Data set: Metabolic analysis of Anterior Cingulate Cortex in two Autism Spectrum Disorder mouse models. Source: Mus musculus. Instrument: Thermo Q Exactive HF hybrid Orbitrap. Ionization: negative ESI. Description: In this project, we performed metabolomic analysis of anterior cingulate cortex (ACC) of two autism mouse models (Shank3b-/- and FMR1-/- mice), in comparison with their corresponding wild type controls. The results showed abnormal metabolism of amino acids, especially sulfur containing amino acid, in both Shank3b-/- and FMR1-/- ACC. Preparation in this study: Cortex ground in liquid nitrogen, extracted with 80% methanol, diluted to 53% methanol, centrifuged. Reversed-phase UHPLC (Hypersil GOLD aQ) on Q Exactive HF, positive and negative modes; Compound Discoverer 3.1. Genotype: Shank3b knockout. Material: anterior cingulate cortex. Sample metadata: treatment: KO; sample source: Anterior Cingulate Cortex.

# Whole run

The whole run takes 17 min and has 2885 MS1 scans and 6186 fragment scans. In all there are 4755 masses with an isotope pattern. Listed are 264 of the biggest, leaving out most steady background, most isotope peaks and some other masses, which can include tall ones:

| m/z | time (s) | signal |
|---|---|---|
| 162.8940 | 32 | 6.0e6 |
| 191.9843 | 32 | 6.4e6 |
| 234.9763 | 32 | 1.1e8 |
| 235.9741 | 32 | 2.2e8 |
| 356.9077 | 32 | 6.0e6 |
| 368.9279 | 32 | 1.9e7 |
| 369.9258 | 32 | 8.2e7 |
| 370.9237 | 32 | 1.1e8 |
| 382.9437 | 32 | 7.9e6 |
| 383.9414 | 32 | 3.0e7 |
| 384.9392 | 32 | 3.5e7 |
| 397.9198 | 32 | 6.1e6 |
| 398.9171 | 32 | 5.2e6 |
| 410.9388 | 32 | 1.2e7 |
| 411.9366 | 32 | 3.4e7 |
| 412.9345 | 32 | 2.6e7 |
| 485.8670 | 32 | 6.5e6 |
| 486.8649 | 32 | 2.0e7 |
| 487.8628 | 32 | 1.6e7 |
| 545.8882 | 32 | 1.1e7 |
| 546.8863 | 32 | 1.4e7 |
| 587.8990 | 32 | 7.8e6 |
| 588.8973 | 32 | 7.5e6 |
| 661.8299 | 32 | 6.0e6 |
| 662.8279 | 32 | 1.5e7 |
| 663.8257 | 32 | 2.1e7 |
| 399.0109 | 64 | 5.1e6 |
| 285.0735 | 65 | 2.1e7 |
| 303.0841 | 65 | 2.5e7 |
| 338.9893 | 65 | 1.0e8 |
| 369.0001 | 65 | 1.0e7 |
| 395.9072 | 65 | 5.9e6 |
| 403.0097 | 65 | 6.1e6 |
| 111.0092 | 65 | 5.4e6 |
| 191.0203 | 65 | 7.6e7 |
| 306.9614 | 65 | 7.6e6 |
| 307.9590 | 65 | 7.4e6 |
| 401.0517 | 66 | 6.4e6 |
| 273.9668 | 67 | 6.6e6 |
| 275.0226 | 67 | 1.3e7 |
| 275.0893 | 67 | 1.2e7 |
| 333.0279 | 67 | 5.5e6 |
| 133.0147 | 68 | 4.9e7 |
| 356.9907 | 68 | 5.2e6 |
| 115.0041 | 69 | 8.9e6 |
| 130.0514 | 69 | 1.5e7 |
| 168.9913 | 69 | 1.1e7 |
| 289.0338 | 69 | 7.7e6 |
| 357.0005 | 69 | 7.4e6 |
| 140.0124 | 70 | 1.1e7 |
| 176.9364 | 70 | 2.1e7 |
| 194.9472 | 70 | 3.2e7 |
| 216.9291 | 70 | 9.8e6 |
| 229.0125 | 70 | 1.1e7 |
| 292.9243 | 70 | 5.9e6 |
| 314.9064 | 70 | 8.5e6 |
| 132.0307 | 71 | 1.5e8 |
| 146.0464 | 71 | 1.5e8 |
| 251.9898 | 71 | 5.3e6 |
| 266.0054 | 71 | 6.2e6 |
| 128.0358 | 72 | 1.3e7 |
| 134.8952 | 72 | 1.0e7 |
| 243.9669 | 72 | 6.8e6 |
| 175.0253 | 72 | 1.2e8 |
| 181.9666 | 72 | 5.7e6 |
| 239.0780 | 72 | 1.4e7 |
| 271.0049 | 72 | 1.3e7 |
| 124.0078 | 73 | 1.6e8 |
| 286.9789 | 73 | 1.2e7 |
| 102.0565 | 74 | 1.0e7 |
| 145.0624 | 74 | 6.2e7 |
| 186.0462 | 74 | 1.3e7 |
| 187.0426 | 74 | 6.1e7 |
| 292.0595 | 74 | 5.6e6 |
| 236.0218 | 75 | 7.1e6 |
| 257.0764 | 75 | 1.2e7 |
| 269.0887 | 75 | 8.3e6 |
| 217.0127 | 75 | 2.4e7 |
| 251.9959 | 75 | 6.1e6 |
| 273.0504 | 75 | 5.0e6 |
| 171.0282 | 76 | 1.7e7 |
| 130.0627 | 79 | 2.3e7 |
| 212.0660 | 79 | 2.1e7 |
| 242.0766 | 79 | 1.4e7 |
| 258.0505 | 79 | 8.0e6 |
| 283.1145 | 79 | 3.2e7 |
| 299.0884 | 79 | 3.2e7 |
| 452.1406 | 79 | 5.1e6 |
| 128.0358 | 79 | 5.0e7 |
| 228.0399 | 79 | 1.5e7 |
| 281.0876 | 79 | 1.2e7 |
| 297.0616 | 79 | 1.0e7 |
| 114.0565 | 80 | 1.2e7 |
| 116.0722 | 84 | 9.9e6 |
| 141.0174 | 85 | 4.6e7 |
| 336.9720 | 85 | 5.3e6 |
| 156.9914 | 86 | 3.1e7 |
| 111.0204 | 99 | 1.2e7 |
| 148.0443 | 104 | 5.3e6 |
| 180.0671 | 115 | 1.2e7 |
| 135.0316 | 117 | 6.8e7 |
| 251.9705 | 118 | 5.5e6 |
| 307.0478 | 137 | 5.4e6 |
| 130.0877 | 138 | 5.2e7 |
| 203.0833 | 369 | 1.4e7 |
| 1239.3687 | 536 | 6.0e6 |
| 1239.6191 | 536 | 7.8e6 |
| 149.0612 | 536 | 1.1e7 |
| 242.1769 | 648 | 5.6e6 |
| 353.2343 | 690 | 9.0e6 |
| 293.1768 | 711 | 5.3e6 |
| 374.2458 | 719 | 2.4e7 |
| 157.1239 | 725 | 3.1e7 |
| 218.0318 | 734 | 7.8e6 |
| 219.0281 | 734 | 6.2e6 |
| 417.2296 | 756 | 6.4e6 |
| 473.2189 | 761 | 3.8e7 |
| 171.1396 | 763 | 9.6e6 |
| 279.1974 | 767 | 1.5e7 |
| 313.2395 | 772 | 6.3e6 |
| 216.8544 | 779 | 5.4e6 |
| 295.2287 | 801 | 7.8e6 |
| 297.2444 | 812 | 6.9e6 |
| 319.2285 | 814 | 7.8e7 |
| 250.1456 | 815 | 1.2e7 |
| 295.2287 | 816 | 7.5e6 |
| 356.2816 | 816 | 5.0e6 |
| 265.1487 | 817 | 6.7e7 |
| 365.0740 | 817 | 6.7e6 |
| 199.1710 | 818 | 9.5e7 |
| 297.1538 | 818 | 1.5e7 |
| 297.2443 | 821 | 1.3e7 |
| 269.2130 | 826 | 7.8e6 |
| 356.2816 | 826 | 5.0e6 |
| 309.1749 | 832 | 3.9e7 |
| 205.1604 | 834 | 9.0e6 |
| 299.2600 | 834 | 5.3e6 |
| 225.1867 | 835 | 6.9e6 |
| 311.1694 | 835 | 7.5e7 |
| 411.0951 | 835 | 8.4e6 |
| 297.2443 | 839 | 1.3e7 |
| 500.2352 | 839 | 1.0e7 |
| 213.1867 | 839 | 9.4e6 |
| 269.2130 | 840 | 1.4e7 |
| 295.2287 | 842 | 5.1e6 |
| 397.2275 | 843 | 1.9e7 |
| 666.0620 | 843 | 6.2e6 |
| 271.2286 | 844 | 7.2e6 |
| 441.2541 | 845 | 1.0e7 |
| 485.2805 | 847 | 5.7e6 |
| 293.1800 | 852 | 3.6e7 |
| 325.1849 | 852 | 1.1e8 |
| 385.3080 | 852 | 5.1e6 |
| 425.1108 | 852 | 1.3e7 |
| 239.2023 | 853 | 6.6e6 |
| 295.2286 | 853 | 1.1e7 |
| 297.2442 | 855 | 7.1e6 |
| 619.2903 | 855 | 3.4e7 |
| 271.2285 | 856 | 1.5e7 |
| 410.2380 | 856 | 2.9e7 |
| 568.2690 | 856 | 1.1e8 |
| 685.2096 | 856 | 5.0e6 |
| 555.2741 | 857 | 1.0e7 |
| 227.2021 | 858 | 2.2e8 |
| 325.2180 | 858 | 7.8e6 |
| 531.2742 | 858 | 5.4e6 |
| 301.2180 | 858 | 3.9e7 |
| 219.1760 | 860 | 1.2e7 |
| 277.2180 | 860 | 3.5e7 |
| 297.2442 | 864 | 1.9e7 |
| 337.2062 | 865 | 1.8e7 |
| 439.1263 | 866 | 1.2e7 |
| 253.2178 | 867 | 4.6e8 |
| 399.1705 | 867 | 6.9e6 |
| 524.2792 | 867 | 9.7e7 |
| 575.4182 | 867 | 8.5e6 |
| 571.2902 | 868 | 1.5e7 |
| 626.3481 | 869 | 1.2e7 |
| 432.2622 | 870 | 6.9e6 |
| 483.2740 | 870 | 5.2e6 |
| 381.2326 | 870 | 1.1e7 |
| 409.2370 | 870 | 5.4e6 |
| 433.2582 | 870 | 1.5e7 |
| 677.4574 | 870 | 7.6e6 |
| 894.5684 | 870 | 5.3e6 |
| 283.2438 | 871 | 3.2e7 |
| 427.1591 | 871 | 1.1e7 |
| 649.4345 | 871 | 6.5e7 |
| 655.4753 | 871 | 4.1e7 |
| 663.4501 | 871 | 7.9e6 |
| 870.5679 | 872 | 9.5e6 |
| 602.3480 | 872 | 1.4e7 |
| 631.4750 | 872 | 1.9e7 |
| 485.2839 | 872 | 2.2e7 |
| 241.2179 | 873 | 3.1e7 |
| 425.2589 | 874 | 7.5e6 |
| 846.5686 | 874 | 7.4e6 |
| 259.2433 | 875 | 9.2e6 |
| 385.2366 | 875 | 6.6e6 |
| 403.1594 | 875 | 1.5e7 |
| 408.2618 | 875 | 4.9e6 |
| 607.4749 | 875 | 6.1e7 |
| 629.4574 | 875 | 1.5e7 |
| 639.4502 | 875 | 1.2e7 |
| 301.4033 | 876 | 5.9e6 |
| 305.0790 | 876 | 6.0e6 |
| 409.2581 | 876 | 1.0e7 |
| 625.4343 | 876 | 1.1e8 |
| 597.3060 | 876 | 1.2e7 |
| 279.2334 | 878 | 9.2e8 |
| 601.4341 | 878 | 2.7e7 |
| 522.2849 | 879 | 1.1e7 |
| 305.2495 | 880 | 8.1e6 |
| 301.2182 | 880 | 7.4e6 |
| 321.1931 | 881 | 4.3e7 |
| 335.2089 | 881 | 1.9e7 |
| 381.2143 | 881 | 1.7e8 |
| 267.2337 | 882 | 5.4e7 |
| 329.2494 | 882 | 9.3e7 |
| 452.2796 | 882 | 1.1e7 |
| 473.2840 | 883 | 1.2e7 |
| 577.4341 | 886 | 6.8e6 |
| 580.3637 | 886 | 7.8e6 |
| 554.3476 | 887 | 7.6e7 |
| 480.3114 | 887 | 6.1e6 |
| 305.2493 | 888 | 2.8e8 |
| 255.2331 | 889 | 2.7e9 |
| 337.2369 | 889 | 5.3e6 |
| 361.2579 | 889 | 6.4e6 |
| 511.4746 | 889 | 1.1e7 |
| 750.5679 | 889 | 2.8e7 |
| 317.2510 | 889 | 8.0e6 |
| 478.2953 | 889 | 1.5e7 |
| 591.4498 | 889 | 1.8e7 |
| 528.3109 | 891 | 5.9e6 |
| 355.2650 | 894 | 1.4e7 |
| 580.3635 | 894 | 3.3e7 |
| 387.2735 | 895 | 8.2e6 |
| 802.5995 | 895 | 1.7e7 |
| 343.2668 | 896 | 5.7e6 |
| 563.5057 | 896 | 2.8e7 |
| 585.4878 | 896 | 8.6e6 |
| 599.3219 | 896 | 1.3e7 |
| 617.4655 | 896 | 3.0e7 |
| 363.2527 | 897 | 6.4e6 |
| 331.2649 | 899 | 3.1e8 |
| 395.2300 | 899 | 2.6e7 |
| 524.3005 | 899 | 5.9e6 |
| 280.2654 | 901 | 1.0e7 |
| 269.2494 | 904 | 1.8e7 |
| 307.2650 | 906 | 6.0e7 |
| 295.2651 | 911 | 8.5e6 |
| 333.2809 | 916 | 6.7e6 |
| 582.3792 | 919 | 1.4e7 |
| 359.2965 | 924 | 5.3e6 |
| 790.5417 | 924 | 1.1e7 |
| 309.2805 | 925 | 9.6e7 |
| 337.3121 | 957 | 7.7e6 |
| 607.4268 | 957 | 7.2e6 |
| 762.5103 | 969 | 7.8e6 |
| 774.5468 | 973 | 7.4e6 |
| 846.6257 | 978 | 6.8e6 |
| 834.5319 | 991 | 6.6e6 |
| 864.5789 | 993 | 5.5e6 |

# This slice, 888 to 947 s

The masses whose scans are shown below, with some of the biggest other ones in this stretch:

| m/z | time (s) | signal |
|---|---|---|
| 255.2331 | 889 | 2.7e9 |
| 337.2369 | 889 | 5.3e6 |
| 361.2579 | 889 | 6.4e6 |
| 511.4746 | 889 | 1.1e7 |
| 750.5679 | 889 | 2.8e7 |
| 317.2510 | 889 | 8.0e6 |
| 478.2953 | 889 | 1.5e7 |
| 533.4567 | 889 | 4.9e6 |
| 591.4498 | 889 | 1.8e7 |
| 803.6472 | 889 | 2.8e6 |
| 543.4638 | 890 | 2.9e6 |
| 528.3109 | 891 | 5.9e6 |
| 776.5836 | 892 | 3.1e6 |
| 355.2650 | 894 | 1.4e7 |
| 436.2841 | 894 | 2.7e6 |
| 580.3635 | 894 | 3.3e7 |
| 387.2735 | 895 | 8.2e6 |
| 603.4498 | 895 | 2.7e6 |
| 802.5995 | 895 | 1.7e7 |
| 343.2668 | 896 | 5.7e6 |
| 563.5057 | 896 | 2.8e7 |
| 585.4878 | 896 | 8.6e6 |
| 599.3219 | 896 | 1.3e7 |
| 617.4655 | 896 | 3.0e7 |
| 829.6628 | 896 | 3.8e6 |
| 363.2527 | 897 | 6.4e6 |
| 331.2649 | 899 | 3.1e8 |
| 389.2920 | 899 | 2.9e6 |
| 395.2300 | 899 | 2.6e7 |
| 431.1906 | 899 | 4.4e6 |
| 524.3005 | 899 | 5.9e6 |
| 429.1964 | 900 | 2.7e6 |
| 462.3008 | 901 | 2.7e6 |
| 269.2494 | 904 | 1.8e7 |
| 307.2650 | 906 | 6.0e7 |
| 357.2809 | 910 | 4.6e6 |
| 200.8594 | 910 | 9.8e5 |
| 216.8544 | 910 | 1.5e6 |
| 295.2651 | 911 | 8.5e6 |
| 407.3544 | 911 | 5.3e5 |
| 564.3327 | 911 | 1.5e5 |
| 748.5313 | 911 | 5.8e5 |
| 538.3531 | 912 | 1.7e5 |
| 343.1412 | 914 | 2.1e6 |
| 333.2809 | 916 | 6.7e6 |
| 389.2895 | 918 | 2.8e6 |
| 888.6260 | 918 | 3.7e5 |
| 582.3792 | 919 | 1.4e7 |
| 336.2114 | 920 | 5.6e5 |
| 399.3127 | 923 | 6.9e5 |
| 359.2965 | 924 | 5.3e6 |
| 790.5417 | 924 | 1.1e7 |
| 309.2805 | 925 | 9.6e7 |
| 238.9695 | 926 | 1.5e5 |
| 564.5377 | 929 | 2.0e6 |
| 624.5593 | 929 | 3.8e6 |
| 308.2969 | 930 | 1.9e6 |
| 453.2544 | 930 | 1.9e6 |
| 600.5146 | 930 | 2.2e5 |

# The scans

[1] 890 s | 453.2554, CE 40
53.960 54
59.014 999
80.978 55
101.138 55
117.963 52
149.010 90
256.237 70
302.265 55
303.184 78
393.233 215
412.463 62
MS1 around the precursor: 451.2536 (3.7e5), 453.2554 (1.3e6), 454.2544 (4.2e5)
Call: Formula candidates: C22H37N4O4S- 0.10. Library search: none.

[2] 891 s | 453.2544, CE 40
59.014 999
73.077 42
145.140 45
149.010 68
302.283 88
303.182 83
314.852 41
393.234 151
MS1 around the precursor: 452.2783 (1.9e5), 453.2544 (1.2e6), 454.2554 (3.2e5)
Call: Mass differences fit C2H4O2 to 393.234. Formula candidates: C21H41O8S- 0.10. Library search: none.

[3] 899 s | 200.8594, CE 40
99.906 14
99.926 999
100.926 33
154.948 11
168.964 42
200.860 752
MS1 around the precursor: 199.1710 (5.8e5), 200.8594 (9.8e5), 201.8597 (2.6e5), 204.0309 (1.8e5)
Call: Reads as inorganic or metal-containing ion.

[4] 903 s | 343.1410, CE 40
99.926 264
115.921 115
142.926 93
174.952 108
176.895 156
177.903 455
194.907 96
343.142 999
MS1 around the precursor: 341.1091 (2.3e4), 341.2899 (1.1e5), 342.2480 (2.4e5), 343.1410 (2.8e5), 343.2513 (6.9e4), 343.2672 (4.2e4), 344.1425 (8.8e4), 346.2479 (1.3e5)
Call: Reads as metal adduct ion. This scan alone may not settle the call.

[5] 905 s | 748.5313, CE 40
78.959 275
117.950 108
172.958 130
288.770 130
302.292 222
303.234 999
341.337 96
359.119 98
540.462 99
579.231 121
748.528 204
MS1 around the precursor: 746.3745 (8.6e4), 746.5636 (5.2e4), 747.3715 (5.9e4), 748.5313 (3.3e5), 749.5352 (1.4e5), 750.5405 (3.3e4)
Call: Likely formula C43H76NO7P ([M-H]-, ion C43H75NO7P-).
Fragment ions:
  78.959 O3P-
  303.234 C20H31O2-
  748.528 precursor

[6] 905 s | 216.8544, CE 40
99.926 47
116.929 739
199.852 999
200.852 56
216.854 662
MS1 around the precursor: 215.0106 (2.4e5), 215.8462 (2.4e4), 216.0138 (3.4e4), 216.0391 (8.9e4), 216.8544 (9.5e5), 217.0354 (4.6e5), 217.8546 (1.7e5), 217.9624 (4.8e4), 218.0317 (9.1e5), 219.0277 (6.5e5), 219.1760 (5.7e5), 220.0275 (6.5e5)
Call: Reads as inorganic or metal-containing ion.

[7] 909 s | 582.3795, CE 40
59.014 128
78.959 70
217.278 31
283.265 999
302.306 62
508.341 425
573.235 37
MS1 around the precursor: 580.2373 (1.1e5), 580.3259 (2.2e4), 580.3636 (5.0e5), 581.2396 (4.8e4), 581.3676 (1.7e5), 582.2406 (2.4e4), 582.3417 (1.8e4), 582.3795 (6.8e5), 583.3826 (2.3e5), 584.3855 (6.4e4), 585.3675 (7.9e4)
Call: Composition C28H57NO9P-; not identified further. Likely class: Glycerophospholipids.
Fragment ions:
  59.014 C2H3O2-
  78.959 O3P-
  283.265 C18H35O2-
  508.341 C25H51NO7P- (loss of C3H6O2)

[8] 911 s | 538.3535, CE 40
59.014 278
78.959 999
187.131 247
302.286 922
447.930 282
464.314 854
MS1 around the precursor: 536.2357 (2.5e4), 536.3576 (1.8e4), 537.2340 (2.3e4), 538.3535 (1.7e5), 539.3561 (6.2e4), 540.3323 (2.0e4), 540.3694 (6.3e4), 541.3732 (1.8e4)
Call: Tentative composition C26H53NO8P-.

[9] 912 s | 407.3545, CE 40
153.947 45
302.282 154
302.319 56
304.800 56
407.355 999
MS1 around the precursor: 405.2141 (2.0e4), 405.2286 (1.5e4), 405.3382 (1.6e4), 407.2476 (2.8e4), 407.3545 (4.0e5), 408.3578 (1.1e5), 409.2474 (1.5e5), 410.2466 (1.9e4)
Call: Tentative composition C26H47O3-.

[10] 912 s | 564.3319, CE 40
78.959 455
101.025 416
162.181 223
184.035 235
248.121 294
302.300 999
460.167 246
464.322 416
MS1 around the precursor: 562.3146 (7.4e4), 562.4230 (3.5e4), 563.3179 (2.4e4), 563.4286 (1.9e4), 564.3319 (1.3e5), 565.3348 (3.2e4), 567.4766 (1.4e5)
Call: Tentative composition C27H51NO9P-. This scan alone may not settle the call.
Fragment ions:
  78.959 O3P-
  101.025 C4H5O3-

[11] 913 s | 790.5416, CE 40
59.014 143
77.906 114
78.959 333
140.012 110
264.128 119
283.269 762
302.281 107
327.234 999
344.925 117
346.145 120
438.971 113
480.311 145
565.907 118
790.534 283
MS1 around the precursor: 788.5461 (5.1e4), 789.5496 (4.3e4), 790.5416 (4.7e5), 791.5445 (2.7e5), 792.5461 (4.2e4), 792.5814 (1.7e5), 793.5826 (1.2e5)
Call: Likely formula C45H78NO8P ([M-H]-, ion C45H77NO8P-). Likely class: Glycerophospholipids.
Fragment ions:
  59.014 C2H3O2-
  78.959 O3P-
  140.012 C2H7NO4P-
  327.234 C22H31O2-
  346.145 C22H20NO3-
  480.311 C23H47NO7P-
  790.534 precursor

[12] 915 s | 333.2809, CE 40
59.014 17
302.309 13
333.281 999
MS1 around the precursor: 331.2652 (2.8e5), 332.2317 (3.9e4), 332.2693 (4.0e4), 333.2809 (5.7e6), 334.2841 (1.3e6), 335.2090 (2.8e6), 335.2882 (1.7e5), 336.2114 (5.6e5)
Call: Tentative composition C22H37O2-. This scan alone may not settle the call.
Fragment ions:
  59.014 C2H3O2-
  333.281 precursor

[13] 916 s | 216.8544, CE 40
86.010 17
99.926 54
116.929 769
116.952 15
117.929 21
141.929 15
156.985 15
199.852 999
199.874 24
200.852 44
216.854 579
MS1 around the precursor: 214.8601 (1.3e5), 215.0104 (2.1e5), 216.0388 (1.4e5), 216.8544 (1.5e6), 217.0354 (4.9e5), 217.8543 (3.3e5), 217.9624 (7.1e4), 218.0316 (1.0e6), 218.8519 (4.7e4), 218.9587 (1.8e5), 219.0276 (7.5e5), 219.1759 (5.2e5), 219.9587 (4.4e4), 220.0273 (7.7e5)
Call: Reads as inorganic or metal-containing ion.

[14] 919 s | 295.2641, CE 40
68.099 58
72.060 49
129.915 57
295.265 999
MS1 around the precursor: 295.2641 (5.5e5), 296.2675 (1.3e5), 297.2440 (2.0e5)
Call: Tentative composition C19H35O2-. This scan alone may not settle the call.

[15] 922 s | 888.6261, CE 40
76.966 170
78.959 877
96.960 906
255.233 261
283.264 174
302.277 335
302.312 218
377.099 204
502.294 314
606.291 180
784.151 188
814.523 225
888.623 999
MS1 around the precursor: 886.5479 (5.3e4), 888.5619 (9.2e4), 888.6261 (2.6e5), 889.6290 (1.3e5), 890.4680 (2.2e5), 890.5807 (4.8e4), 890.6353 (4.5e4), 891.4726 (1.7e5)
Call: Tentative composition C48H90NO11S-. This scan alone may not settle the call.

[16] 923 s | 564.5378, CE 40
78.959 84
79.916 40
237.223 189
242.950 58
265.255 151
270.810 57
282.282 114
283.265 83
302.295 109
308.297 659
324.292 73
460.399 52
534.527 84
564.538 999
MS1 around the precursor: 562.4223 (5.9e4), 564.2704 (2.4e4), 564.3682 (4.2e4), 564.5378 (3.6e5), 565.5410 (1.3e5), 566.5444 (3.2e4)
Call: Level 3: C36H71NO3 | [M-H]- | Cer 36:1;O2 or isomer. Class: ceramide.
Fragment ions:
  237.223 C16H29O-
  265.255 C18H33O-
  282.282 C18H36NO-
  283.265 C18H35O2-
  308.297 C20H38NO-
  324.292 C20H38NO2-
  534.527 C35H68NO2- (loss of CH2O)
  564.538 precursor

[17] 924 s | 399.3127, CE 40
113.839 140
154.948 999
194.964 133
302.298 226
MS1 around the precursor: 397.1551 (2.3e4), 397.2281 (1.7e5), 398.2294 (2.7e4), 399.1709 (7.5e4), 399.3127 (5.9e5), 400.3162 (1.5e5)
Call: Tentative composition C23H43O5-. Some main peaks are unassigned, so the spectrum may be mixed.

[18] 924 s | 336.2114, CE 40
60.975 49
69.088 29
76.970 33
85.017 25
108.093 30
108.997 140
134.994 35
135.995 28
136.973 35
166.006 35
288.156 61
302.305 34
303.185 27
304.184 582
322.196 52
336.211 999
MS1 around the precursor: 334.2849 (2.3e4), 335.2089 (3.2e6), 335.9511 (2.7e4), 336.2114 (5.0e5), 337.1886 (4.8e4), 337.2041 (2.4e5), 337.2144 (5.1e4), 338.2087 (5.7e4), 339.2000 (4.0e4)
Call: Mass differences fit CH4O to 304.184. Formula candidates: C19H31NO2P- 0.24. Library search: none.

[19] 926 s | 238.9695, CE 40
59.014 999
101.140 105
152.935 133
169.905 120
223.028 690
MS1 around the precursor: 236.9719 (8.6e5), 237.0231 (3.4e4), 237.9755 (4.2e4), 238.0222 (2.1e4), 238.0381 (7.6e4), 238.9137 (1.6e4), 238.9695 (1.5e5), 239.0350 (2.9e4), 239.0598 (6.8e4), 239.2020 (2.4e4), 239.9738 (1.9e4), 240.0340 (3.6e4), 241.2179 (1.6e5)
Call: Tentative composition C6H7O6S2-. Some main peaks are unassigned, so the spectrum may be mixed.

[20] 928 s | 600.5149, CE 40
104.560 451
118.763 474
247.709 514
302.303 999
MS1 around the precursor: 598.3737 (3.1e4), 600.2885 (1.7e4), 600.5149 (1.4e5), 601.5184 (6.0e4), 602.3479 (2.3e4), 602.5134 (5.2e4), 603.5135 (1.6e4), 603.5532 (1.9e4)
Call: Appears at about the same time as scan 16, and together they fit one molecule, C36H71NO3, as [M-H]- there and [M+Cl]- here. That would make the ion C36H71ClNO3-.

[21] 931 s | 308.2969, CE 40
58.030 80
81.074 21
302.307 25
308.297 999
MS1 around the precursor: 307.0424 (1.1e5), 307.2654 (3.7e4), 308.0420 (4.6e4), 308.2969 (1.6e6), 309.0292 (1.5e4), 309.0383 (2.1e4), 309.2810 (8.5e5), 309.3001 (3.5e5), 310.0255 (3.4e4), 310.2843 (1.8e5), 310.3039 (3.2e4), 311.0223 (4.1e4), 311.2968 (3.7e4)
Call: Appears at about the same time as scan 16, whose fragments include this mass, so it may be a piece broken off in the ion source. From this scan alone: Likely formula C20H39NO ([M-H]-, ion C20H38NO-).
Fragment ions:
  58.030 C2H4NO-
  308.297 precursor

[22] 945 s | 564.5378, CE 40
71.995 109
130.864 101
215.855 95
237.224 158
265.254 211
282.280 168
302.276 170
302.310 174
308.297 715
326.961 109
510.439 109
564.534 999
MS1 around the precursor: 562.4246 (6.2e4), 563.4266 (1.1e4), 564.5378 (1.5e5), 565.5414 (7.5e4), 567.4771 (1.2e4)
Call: Formula candidates: C36H70NO3- 0.74. If C36H70NO3-: peaks explained: 308.297 C20H38NO-, 282.280 C18H36NO-, 265.254 C18H33O-, 237.224 C16H29O-. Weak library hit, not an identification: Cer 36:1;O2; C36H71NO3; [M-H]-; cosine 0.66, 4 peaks.

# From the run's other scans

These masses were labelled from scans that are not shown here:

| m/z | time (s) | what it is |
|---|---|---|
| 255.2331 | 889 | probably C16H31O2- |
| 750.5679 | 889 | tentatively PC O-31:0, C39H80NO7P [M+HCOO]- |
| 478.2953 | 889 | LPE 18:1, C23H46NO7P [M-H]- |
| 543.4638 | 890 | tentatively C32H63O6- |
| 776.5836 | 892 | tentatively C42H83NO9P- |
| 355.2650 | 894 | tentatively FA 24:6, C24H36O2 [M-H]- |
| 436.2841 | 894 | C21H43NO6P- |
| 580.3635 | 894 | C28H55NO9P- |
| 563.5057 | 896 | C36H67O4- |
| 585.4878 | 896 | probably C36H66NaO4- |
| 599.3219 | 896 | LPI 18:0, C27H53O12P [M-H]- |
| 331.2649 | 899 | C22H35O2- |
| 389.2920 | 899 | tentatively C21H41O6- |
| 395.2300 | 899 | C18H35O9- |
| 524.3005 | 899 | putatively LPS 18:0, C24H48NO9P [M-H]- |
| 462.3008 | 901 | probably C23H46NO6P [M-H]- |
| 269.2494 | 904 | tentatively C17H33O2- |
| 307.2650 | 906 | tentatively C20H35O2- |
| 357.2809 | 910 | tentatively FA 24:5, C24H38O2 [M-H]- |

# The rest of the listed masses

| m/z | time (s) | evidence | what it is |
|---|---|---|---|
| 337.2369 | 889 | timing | probably [M-H+CH3COONa]- of the molecule that gives 255.2331 (C16H32O2) |
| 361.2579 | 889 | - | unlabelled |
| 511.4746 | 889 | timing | probably [2M-H]- of the molecule that gives 255.2331 (C16H32O2) |
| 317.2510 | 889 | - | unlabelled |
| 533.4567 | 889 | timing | probably [2M+Na-2H]- of the molecule that gives 255.2331 (C16H32O2) |
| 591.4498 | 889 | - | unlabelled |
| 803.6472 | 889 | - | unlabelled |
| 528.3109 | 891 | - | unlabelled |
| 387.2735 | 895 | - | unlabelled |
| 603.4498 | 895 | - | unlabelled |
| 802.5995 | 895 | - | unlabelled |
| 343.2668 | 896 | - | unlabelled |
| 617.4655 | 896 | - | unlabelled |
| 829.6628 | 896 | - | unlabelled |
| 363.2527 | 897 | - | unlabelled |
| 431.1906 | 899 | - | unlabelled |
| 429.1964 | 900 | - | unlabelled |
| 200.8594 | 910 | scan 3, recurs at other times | probably an inorganic or metal-containing ion (perhaps background, or a peak's tail) |
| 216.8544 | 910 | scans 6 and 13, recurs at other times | probably an inorganic or metal-containing ion (perhaps background, or a peak's tail) |
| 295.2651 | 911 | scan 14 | tentatively C19H35O2- |
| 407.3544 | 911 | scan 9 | tentatively C26H47O3- |
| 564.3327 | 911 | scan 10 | tentatively C27H51NO9P- |
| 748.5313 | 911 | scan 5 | probably C43H76NO7P [M-H]- |
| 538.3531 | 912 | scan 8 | tentatively C26H53NO8P- |
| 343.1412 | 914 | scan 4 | probably a metal adduct ion |
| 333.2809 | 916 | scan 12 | tentatively C22H37O2- |
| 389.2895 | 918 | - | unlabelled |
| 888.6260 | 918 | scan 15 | tentatively C48H90NO11S- |
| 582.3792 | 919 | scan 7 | C28H57NO9P- |
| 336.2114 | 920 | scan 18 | unlabelled |
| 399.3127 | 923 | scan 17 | tentatively C23H43O5- (the spectrum may be mixed) |
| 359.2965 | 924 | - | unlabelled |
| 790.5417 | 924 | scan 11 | probably C45H78NO8P [M-H]- |
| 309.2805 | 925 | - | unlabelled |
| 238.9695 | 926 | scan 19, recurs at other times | tentatively C6H7O6S2- (the spectrum may be mixed) (perhaps background, or a peak's tail) |
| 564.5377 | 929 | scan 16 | tentatively Cer 36:1;O2 or an isomer, C36H71NO3 [M-H]- |
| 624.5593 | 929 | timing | probably [M+CH3COO]- of the molecule that gives 564.5377 (tentatively Cer 36:1;O2 or an isomer) |
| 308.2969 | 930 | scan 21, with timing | C20H38NO-, probably an in-source fragment of the molecule that gives 564.5377 (tentatively Cer 36:1;O2 or an isomer) |
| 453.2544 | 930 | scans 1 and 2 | unlabelled |
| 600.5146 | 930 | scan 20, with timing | probably [M+Cl]- of the molecule that gives 564.5377 (tentatively Cer 36:1;O2 or an isomer) |

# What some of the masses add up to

- At 889 s, 4 masses probably come from one molecule, C16H32O2: 255.2331 [M-H]-, 337.2369 [M-H+CH3COONa]-, 511.4746 [2M-H]- and 533.4567 [2M+Na-2H]-.
- At 929 s, 4 masses probably come from one molecule, tentatively Cer 36:1;O2 or an isomer (C36H71NO3): 564.5377 [M-H]-, 624.5593 [M+CH3COO]-, 600.5146 [M+Cl]- and 308.2969 fragment.